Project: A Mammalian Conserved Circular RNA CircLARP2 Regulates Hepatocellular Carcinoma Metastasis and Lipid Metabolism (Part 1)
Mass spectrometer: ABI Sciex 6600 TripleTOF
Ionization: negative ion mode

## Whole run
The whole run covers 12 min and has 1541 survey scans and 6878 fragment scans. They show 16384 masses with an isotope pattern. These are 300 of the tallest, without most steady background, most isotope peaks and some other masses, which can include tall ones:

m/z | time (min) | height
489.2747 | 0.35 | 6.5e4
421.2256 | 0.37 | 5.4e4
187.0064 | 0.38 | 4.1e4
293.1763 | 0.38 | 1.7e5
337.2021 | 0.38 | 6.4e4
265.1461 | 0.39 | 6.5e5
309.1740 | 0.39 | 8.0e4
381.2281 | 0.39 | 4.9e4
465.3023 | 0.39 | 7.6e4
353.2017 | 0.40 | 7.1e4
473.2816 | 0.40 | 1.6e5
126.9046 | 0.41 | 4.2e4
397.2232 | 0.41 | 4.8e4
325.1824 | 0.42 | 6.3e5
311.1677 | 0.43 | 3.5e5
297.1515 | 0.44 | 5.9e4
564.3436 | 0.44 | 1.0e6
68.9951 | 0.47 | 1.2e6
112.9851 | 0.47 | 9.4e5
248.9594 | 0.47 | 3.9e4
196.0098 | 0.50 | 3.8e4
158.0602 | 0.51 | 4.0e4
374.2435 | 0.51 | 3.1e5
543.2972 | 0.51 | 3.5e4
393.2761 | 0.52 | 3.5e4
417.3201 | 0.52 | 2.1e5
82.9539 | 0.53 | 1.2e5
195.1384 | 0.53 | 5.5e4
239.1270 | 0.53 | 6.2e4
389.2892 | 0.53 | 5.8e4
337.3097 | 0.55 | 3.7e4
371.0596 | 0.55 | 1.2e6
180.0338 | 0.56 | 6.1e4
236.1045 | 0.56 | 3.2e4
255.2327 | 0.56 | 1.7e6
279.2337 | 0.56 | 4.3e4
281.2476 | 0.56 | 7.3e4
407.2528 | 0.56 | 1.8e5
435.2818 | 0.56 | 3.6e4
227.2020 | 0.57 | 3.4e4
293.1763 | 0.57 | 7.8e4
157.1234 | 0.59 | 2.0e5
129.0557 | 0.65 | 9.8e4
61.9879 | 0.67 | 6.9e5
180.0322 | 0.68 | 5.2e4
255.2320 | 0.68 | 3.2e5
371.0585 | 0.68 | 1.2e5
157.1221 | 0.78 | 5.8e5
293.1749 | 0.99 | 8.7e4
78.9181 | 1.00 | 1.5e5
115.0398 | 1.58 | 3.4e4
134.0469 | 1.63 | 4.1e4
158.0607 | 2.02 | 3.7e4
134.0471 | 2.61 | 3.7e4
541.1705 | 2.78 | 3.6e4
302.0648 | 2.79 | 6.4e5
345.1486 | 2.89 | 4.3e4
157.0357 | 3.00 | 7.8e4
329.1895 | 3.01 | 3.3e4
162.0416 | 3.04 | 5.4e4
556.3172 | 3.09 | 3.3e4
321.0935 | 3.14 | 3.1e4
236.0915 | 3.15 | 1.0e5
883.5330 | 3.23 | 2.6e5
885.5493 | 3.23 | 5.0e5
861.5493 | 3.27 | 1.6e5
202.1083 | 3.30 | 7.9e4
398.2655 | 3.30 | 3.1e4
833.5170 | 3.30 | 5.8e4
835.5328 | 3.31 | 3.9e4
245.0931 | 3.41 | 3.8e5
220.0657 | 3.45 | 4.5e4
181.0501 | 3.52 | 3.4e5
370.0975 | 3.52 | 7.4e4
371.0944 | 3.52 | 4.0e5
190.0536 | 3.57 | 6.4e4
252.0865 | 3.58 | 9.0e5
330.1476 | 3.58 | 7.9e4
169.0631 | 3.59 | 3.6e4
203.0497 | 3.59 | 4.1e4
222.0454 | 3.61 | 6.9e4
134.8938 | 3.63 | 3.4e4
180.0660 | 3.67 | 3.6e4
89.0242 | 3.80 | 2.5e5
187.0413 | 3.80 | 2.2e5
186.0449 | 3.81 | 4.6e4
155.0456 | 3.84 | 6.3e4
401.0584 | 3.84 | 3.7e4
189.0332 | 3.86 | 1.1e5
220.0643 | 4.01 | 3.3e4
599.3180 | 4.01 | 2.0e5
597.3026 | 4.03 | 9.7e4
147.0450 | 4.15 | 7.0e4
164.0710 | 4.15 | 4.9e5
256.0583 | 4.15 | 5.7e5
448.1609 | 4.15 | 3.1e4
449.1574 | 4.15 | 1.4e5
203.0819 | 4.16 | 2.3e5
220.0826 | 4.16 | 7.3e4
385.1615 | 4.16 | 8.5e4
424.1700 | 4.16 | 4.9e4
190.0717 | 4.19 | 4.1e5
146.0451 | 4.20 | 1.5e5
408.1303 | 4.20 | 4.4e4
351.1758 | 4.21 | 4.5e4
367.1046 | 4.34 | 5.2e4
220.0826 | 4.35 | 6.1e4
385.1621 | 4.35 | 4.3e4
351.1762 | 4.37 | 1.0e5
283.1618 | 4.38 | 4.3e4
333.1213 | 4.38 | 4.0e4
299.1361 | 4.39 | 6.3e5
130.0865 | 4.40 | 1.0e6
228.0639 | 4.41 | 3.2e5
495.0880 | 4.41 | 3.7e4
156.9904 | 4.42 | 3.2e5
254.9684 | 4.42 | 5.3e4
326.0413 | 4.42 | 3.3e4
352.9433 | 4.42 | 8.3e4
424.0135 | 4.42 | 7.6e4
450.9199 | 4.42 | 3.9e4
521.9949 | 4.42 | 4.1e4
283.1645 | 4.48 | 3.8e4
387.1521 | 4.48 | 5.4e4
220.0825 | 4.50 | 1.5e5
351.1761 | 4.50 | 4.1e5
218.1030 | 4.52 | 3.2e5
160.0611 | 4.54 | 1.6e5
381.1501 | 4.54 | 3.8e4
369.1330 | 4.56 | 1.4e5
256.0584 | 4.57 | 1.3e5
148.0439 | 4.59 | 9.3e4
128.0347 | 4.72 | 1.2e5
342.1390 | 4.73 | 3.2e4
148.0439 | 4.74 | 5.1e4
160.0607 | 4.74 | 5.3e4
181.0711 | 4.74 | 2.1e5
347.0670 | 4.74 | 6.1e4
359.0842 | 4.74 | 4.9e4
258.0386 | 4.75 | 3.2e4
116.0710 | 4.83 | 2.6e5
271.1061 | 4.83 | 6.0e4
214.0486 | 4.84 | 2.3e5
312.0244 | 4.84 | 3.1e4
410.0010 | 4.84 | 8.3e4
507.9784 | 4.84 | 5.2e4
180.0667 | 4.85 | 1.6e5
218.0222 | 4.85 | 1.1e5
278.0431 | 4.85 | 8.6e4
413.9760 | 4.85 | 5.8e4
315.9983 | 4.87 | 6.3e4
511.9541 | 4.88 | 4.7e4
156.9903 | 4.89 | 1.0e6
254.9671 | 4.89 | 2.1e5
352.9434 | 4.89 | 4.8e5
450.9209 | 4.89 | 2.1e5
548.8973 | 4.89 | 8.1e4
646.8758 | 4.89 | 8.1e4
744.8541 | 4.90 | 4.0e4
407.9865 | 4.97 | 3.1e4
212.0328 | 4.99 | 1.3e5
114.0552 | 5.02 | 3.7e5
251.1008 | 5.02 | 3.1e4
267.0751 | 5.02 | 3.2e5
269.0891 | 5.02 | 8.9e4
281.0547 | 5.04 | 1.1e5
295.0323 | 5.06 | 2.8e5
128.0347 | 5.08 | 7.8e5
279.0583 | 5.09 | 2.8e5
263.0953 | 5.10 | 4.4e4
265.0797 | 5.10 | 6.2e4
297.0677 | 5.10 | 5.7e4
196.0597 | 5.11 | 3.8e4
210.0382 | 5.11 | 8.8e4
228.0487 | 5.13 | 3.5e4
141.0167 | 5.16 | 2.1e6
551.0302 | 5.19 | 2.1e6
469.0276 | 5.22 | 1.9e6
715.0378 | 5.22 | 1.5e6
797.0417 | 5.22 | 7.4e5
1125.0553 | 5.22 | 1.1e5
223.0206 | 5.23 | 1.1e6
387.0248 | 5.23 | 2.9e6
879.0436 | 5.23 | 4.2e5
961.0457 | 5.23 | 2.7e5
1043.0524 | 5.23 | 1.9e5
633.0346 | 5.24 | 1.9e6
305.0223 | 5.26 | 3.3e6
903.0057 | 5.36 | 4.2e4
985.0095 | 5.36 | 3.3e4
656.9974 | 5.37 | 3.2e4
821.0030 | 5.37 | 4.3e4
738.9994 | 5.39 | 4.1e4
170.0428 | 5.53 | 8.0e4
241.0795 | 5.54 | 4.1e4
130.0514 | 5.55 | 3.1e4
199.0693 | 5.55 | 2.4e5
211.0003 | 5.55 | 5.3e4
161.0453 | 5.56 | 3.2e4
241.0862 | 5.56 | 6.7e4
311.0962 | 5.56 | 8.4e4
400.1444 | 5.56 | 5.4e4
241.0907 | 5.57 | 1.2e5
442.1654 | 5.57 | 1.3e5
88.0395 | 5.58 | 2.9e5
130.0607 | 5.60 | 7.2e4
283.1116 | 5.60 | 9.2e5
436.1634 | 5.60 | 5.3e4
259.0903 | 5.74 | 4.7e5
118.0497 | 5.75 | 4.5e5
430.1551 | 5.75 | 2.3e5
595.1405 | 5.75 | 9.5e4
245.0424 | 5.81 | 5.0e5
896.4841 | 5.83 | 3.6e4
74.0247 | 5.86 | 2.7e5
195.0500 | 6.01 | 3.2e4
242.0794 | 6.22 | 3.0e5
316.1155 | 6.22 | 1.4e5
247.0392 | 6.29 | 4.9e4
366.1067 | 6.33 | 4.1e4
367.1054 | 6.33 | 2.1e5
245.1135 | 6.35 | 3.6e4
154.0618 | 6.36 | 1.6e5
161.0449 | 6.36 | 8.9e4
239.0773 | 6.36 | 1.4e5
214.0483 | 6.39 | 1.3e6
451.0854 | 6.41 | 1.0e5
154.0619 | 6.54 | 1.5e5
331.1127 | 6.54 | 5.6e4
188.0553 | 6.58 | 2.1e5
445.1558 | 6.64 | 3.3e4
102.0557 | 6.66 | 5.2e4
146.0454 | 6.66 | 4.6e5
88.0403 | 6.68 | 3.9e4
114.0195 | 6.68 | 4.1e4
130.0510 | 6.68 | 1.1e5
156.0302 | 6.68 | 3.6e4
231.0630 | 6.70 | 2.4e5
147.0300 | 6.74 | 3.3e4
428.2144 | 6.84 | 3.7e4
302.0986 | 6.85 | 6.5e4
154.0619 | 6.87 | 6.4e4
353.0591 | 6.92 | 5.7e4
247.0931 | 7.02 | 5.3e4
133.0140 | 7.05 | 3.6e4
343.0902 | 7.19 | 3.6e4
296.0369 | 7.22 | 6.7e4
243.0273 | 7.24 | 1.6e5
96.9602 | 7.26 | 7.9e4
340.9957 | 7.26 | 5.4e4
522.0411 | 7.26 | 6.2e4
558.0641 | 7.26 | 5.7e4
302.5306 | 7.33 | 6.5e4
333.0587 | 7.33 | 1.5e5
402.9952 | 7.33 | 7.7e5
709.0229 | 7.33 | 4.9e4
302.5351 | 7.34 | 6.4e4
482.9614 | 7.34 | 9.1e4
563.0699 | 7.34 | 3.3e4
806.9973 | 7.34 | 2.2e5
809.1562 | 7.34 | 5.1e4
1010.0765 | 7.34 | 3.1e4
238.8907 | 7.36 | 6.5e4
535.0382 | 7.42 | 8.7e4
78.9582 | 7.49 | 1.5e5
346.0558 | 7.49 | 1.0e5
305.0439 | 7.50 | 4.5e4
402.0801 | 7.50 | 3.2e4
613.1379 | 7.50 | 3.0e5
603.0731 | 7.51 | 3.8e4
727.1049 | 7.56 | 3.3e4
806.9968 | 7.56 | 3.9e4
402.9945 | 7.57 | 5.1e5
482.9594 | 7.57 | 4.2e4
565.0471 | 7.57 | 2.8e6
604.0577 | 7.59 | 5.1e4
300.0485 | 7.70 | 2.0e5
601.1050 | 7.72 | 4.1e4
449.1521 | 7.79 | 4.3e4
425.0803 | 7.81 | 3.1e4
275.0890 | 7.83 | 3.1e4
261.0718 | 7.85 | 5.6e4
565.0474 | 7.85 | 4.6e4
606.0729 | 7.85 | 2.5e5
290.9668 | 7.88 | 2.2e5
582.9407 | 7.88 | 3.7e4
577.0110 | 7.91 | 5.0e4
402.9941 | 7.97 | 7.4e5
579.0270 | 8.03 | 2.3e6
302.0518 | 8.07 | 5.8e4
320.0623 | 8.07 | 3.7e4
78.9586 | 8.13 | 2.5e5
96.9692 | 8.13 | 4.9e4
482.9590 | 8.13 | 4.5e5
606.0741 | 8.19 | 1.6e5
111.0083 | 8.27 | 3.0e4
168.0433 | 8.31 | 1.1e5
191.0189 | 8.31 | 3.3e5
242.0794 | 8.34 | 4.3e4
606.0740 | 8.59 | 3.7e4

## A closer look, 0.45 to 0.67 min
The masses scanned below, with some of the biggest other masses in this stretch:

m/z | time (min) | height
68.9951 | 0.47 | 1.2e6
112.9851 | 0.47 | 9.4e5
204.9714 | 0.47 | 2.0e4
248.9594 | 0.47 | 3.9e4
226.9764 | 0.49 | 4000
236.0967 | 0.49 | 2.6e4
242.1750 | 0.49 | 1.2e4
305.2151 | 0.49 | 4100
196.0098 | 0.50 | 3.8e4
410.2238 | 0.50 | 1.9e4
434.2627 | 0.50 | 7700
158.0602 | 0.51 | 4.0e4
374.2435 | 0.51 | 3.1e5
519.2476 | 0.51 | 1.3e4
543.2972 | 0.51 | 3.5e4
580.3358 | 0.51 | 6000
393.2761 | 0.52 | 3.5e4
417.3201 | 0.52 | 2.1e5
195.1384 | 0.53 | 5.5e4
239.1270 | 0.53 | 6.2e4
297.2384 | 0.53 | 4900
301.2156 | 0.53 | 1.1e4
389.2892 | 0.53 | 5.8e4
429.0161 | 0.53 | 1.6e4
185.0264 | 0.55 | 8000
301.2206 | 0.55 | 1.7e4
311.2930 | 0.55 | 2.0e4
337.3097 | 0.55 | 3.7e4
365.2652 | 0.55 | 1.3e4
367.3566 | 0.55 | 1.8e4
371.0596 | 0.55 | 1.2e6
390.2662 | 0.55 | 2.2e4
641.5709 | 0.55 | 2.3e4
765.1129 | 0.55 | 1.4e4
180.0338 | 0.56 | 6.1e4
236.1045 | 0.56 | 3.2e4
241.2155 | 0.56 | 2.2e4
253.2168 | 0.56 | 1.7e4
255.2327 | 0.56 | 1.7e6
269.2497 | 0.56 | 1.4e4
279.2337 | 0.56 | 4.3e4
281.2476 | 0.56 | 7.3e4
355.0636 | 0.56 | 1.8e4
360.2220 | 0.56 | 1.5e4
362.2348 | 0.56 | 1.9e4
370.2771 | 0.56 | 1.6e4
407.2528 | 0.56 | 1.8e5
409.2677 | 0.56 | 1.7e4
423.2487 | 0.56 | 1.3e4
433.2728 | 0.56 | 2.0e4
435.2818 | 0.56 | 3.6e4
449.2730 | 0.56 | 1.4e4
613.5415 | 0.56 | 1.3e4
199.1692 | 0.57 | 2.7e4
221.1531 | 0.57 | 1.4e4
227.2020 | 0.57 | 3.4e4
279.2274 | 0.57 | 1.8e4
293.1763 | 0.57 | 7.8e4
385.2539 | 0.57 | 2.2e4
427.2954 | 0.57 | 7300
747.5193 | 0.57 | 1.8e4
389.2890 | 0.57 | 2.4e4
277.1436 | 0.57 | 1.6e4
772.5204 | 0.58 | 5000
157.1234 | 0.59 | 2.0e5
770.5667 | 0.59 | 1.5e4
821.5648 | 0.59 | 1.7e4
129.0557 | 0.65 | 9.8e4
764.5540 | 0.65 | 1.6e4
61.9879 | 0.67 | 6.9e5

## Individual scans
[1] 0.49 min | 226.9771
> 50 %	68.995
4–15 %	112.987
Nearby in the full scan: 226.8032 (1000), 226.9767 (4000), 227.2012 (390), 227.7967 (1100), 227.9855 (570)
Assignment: Composition C4HF6O4-; not identified further.
Peaks:
68.995 CF3-

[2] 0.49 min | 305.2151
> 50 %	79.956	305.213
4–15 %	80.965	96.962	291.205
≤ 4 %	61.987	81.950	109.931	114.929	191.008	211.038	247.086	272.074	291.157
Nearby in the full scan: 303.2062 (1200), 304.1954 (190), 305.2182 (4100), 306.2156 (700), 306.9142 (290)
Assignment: [M-H]- of C16H34O3S; a weak lead is 1-Hexadecanesulfonic acid, CCCCCCCCCCCCCCCCS(=O)(=O)O or something close to it.
Peaks:
80.965 HO3S-
305.213 C16H33O3S- (precursor)

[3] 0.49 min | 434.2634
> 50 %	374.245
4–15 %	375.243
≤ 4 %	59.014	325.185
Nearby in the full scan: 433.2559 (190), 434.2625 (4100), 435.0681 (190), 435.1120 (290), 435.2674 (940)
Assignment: C23H36N3O5-; most likely C21H33N3O3 as [M+CH3COO]-. No structure assigned. Likely class: Benzene and substituted derivatives.
Candidates for C21H33N3O3 [M+CH3COO]-, with the chance of each:
CC(C)(C)C(=O)Nc1cc(NC(=O)C(C)(C)C)cc(NC(=O)C(C)(C)C)c1, p=0.49
N-[3,5-bis(3-methylbutanoylamino)phenyl]-3-methylbutanamide, CC(C)CC(=O)Nc1cc(NC(=O)CC(C)C)cc(NC(=O)CC(C)C)c1, p=0.04
not listed, p=0.47
Peaks:
374.245 C21H32N3O3- loss of C2H4O2

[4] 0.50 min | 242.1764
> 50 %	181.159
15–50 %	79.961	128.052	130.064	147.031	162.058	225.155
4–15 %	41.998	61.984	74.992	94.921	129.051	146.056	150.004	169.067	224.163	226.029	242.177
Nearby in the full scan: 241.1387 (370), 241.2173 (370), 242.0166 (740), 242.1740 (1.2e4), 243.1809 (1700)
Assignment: C13H24NO3-; most likely C13H25NO3 as [M-H]-. No structure assigned. Likely class: Fatty Acyls.
Candidates for C13H25NO3 [M-H]-, with the chance of each:
13-amino-13-oxotridecanoic acid, NC(=O)CCCCCCCCCCCC(=O)O (in silico), p=0.16
not listed, p=0.84
Peaks:
41.998 CNO-
181.159 C12H21O- loss of CH3NO2
242.177 C13H24NO3- (precursor)

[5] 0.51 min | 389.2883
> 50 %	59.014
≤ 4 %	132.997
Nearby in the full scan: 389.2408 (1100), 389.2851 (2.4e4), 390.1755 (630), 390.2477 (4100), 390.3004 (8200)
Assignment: Best ion formula, uncertain: C21H41O6-. This scan alone may not settle the call.
Peaks:
59.014 C2H3O2-

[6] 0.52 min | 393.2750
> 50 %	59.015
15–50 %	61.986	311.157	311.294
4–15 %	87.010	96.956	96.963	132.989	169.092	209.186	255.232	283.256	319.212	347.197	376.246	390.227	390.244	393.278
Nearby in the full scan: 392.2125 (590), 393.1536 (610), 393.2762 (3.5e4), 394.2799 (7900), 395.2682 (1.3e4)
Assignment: Tentative formulas, best first: C22H37N2O4-, score 0.49. Neutral losses: NH3 to 376.246. Small ions: 59.015 C2H3O2-.

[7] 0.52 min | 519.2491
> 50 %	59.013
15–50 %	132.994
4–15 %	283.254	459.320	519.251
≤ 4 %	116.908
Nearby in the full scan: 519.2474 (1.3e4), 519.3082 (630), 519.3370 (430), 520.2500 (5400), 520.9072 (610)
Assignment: Tentative formulas, best first: C24H40ClN2O8-, score 0.17. Small ions: 59.013 C2H3O2-.

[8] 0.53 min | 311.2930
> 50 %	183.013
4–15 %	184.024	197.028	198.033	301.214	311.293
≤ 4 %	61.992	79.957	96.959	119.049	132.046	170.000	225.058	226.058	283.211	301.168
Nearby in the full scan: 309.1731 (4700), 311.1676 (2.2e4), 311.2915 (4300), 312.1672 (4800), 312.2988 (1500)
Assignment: Best ion formula, uncertain: C20H39O2-. The spectrum may be mixed.

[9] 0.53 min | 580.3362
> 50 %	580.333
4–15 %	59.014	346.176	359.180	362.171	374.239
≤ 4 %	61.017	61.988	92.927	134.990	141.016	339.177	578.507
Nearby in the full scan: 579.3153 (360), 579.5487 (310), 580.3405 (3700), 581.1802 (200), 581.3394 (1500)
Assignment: Small ions: 59.014 C2H3O2-.

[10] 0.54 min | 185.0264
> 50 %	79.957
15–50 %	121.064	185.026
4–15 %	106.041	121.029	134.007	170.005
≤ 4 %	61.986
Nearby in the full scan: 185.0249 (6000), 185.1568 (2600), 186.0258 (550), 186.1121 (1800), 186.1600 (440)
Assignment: C8H9O3S-; most likely C8H10O3S as [M-H]-. No structure assigned. Likely class: Benzene and substituted derivatives.
Candidates for C8H10O3S [M-H]-, with the chance of each:
2-ethylbenzenesulfonic acid, CCc1ccccc1S(=O)(=O)O, p=0.38
4-ethylphenylsulfonic acid, CCc1ccc(S(=O)(=O)O)cc1, p=0.13
not listed, p=0.49
Peaks:
121.029 C7H5O2- loss of CH4OS
121.064 C8H9O- loss of O2S
185.026 C8H9O3S- (precursor)

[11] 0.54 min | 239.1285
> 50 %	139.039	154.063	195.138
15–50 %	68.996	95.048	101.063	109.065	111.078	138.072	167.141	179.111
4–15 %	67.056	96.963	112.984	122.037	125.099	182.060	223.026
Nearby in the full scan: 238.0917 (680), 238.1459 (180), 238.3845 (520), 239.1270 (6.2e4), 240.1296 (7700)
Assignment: Composition C13H19O4-; not identified further.
Peaks:
67.056 C5H7-
109.065 C7H9O-
125.099 C8H13O-
139.039 C7H7O3-
195.138 C12H19O2- loss of CO2

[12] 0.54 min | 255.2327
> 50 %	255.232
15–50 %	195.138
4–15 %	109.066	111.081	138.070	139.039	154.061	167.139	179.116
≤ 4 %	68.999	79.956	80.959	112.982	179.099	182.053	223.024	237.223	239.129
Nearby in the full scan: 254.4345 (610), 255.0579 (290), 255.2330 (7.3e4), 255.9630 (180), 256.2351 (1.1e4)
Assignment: Composition C16H31O2-; not identified further. This scan alone may not settle the call.

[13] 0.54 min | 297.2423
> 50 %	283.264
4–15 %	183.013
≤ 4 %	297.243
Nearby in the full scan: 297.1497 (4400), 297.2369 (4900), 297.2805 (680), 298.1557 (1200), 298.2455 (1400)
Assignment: Best ion formula, uncertain: C18H33O3-. Much of the strong signal is not assigned to this ion.

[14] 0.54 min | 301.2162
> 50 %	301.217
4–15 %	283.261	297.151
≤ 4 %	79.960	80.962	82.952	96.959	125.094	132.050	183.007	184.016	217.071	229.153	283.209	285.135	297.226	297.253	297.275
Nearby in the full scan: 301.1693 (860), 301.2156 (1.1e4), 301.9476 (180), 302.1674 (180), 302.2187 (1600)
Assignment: Best ion formula, uncertain: C20H29O2-. This scan alone may not settle the call.

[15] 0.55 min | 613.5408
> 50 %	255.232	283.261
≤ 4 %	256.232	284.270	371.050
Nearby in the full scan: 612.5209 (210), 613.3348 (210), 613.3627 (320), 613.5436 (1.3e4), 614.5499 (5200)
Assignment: Composition C37H73O6-; not identified further.
Peaks:
255.232 C16H31O2-
283.261 C18H35O2-

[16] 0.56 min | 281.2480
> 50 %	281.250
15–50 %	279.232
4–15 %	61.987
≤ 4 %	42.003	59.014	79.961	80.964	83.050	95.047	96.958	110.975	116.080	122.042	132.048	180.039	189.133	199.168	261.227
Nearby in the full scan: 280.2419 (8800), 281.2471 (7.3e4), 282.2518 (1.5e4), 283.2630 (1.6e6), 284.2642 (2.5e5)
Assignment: Best ion formula, uncertain: C18H33O2-. The call may need more than this one scan.

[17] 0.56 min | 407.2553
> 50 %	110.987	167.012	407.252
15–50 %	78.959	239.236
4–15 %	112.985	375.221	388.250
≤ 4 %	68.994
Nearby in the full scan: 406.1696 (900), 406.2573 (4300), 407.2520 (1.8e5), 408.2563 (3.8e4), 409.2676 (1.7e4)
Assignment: Tentative formulas, best first: C20H40O6P-, score 0.73. If right, neutral C20H41O6P, [M-H]-. Under C20H40O6P-: fragment formulas: 239.236 C16H31O-, 110.987 CH4O4P-, 78.959 O3P-.

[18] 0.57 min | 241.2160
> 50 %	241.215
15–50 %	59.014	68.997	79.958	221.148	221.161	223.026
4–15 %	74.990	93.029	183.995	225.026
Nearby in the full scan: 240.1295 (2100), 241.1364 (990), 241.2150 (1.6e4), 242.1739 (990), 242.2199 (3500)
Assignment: Best ion formula, uncertain: C15H29O2-. This scan alone may not settle the call. Much of the strong signal is not assigned to this ion.

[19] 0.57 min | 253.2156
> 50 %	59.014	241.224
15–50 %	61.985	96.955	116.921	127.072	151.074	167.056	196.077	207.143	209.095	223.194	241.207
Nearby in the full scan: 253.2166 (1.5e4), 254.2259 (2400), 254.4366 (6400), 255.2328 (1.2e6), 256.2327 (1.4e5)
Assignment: Best ion formula, uncertain: C16H29O2-. This scan alone may not settle the call. Much of the strong signal is not assigned to this ion.

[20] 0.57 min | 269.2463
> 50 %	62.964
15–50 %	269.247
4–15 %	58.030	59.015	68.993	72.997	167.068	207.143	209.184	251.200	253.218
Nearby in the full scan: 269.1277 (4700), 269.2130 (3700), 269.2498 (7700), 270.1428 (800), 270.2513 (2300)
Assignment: Best ion formula, uncertain: C17H33O2-. This scan alone may not settle the call. Much of the strong signal is not assigned to this ion.

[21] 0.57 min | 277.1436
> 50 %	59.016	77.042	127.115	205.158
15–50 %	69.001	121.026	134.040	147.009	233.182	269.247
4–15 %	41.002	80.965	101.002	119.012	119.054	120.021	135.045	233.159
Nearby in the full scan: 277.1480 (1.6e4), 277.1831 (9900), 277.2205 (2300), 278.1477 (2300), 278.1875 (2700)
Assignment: C16H21O4-; most likely C16H22O4 as [M-H]-. No structure assigned. Much of the strong signal is not assigned to this ion.

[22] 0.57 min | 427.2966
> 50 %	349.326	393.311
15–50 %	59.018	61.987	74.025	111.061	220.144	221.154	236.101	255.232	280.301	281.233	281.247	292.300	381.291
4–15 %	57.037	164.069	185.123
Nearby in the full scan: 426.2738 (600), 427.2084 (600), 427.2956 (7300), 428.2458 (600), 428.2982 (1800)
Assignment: Neutral losses: H2S to 393.311, CH2O2 to 381.291. Small ions: 74.025 C2H4NO2-.

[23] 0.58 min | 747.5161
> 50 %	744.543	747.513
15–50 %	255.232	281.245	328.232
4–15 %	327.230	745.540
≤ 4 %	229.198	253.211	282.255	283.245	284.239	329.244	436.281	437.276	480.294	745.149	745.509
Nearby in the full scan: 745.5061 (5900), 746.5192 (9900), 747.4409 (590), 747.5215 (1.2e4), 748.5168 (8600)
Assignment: phosphatidylglycerol (or its isomer BMP); PG 16:0_18:1; C40H77O10P; [M-H]-.
Peaks:
255.232 C16H31O2-
283.245 C21H31-

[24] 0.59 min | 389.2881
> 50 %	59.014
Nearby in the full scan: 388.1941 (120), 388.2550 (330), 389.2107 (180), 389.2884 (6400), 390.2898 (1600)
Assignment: Best ion formula, uncertain: C21H41O6-.
Peaks:
59.014 C2H3O2-

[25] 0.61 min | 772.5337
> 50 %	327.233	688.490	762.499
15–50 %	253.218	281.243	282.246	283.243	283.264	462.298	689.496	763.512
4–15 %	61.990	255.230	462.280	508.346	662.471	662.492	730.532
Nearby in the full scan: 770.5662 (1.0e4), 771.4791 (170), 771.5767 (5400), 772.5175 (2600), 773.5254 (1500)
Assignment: Best ion formula, uncertain: C45H75NO7P-. Likely class: Glycerophospholipids. This scan alone may not settle the call.
Peaks:
253.218 C16H29O2-
282.246 C17H32NO2-
283.243 C21H31-
283.264 C18H35O2-
462.280 C26H41NO4P-
508.346 C32H46NO4-
662.471 C42H65NO3P-
662.492 C39H69NO5P-
689.496 C41H70O6P- loss of C4H5NO

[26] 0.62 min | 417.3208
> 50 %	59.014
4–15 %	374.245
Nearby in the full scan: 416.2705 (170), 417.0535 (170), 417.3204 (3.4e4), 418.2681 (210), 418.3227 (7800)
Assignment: Composition C23H45O6-; not identified further.
Peaks:
59.014 C2H3O2-

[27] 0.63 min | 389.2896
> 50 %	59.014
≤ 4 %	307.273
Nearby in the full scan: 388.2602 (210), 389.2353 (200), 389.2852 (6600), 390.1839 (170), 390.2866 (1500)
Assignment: Best ion formula, uncertain: C21H41O6-.
Peaks:
59.014 C2H3O2-

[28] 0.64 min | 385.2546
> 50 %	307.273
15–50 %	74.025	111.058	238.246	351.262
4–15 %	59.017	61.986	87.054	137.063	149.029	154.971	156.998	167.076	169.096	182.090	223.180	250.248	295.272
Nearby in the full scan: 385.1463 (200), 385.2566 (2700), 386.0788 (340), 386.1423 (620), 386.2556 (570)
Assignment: Composition C20H37N2O3S-; not identified further. Likely class: Carboxylic acids and derivatives. This scan alone may not settle the call.
Peaks:
74.025 C2H4NO2-
111.058 C5H7N2O-
137.063 C5H13O2S-
156.998 C6H5O3S-
167.076 C6H15O3S-
223.180 C13H23N2O-
307.273 C19H35N2O- loss of CH2O2S
351.262 C20H35N2O3- loss of H2S

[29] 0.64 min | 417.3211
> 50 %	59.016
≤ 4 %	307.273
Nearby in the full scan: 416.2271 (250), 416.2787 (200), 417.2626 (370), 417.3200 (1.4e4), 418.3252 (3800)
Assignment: Composition C23H45O6-; not identified further. This scan alone may not settle the call. Much of the strong signal is not assigned to this ion.

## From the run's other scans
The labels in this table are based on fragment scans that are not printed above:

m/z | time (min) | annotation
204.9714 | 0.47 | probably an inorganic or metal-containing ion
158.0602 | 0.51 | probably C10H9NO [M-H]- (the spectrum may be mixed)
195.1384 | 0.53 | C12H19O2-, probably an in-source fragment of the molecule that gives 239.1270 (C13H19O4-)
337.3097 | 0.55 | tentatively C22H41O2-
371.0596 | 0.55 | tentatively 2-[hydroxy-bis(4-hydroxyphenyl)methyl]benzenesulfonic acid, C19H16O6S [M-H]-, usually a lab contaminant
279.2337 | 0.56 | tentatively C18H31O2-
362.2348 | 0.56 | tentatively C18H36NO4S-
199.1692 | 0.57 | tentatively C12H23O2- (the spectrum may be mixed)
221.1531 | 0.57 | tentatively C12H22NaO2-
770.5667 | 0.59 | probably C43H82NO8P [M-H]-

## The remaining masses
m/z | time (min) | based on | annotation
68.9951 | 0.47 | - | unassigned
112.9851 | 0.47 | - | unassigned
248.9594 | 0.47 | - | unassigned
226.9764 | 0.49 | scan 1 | C4HF6O4-
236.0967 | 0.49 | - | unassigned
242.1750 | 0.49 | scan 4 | probably C13H25NO3 [M-H]-
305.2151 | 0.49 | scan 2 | tentatively 1-Hexadecanesulfonic acid or an isomer, C16H34O3S [M-H]-, usually a lab contaminant
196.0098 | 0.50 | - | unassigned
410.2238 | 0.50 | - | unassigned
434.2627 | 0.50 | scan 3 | probably C21H33N3O3 [M+CH3COO]-
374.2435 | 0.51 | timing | probably [M-H]- of the molecule that gives 434.2627 (C21H33N3O3)
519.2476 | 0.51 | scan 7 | unassigned
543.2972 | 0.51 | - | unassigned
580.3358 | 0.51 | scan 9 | unassigned
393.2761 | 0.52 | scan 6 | unassigned
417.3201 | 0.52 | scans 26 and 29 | C23H45O6-
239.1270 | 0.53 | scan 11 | C13H19O4-
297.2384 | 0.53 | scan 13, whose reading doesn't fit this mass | unassigned
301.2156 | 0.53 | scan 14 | tentatively C20H29O2-
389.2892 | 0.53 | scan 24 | tentatively C21H41O6-
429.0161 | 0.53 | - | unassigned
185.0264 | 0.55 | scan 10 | probably C8H10O3S [M-H]-
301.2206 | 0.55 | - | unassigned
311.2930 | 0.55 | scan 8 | tentatively C20H39O2- (the spectrum may be mixed)
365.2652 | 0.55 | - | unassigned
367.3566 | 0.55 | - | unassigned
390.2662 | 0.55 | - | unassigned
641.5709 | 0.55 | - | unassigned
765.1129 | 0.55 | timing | probably [2M+Na-2H]- of the molecule that gives 371.0596 (C19H16O6S), usually a lab contaminant
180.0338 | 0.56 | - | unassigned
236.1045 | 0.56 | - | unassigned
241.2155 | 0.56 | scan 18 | tentatively C15H29O2- (the spectrum may be mixed)
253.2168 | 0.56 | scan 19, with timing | C16H29O2-, probably an in-source fragment of the molecule that gives 269.2497 (tentatively C17H33O2-)
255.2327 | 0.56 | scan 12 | probably C16H31O2-
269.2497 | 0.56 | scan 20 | tentatively C17H33O2- (the spectrum may be mixed)
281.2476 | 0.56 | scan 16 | tentatively C18H33O2-
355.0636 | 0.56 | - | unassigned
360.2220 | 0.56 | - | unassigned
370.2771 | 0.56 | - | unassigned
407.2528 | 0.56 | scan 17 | unassigned
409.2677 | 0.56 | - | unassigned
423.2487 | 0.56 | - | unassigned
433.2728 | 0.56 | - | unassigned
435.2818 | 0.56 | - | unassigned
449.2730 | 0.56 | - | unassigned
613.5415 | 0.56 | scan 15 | C37H73O6-
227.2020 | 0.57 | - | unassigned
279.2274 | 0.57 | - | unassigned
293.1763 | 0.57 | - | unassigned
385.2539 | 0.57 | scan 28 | probably C20H37N2O3S-
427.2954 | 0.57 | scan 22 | unassigned
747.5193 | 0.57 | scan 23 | PG 16:0_18:1 or its isomer BMP, C40H77O10P [M-H]-
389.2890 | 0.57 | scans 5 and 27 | tentatively C21H41O6-
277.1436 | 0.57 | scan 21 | probably C16H22O4 [M-H]- (the spectrum may be mixed)
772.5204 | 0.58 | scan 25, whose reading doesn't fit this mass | unassigned
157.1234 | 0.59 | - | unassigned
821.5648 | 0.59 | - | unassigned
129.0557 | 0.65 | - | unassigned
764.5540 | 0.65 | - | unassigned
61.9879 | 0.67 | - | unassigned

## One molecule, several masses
- At 0.50 min, 2 masses probably come from one molecule, C21H33N3O3: 434.2627 [M+CH3COO]- and 374.2435 [M-H]-.
- At 0.55 min, 2 masses probably come from one molecule, tentatively 2-[hydroxy-bis(4-hydroxyphenyl)methyl]benzenesulfonic acid (C19H16O6S), usually a lab contaminant: 371.0596 [M-H]- and 765.1129 [2M+Na-2H]-.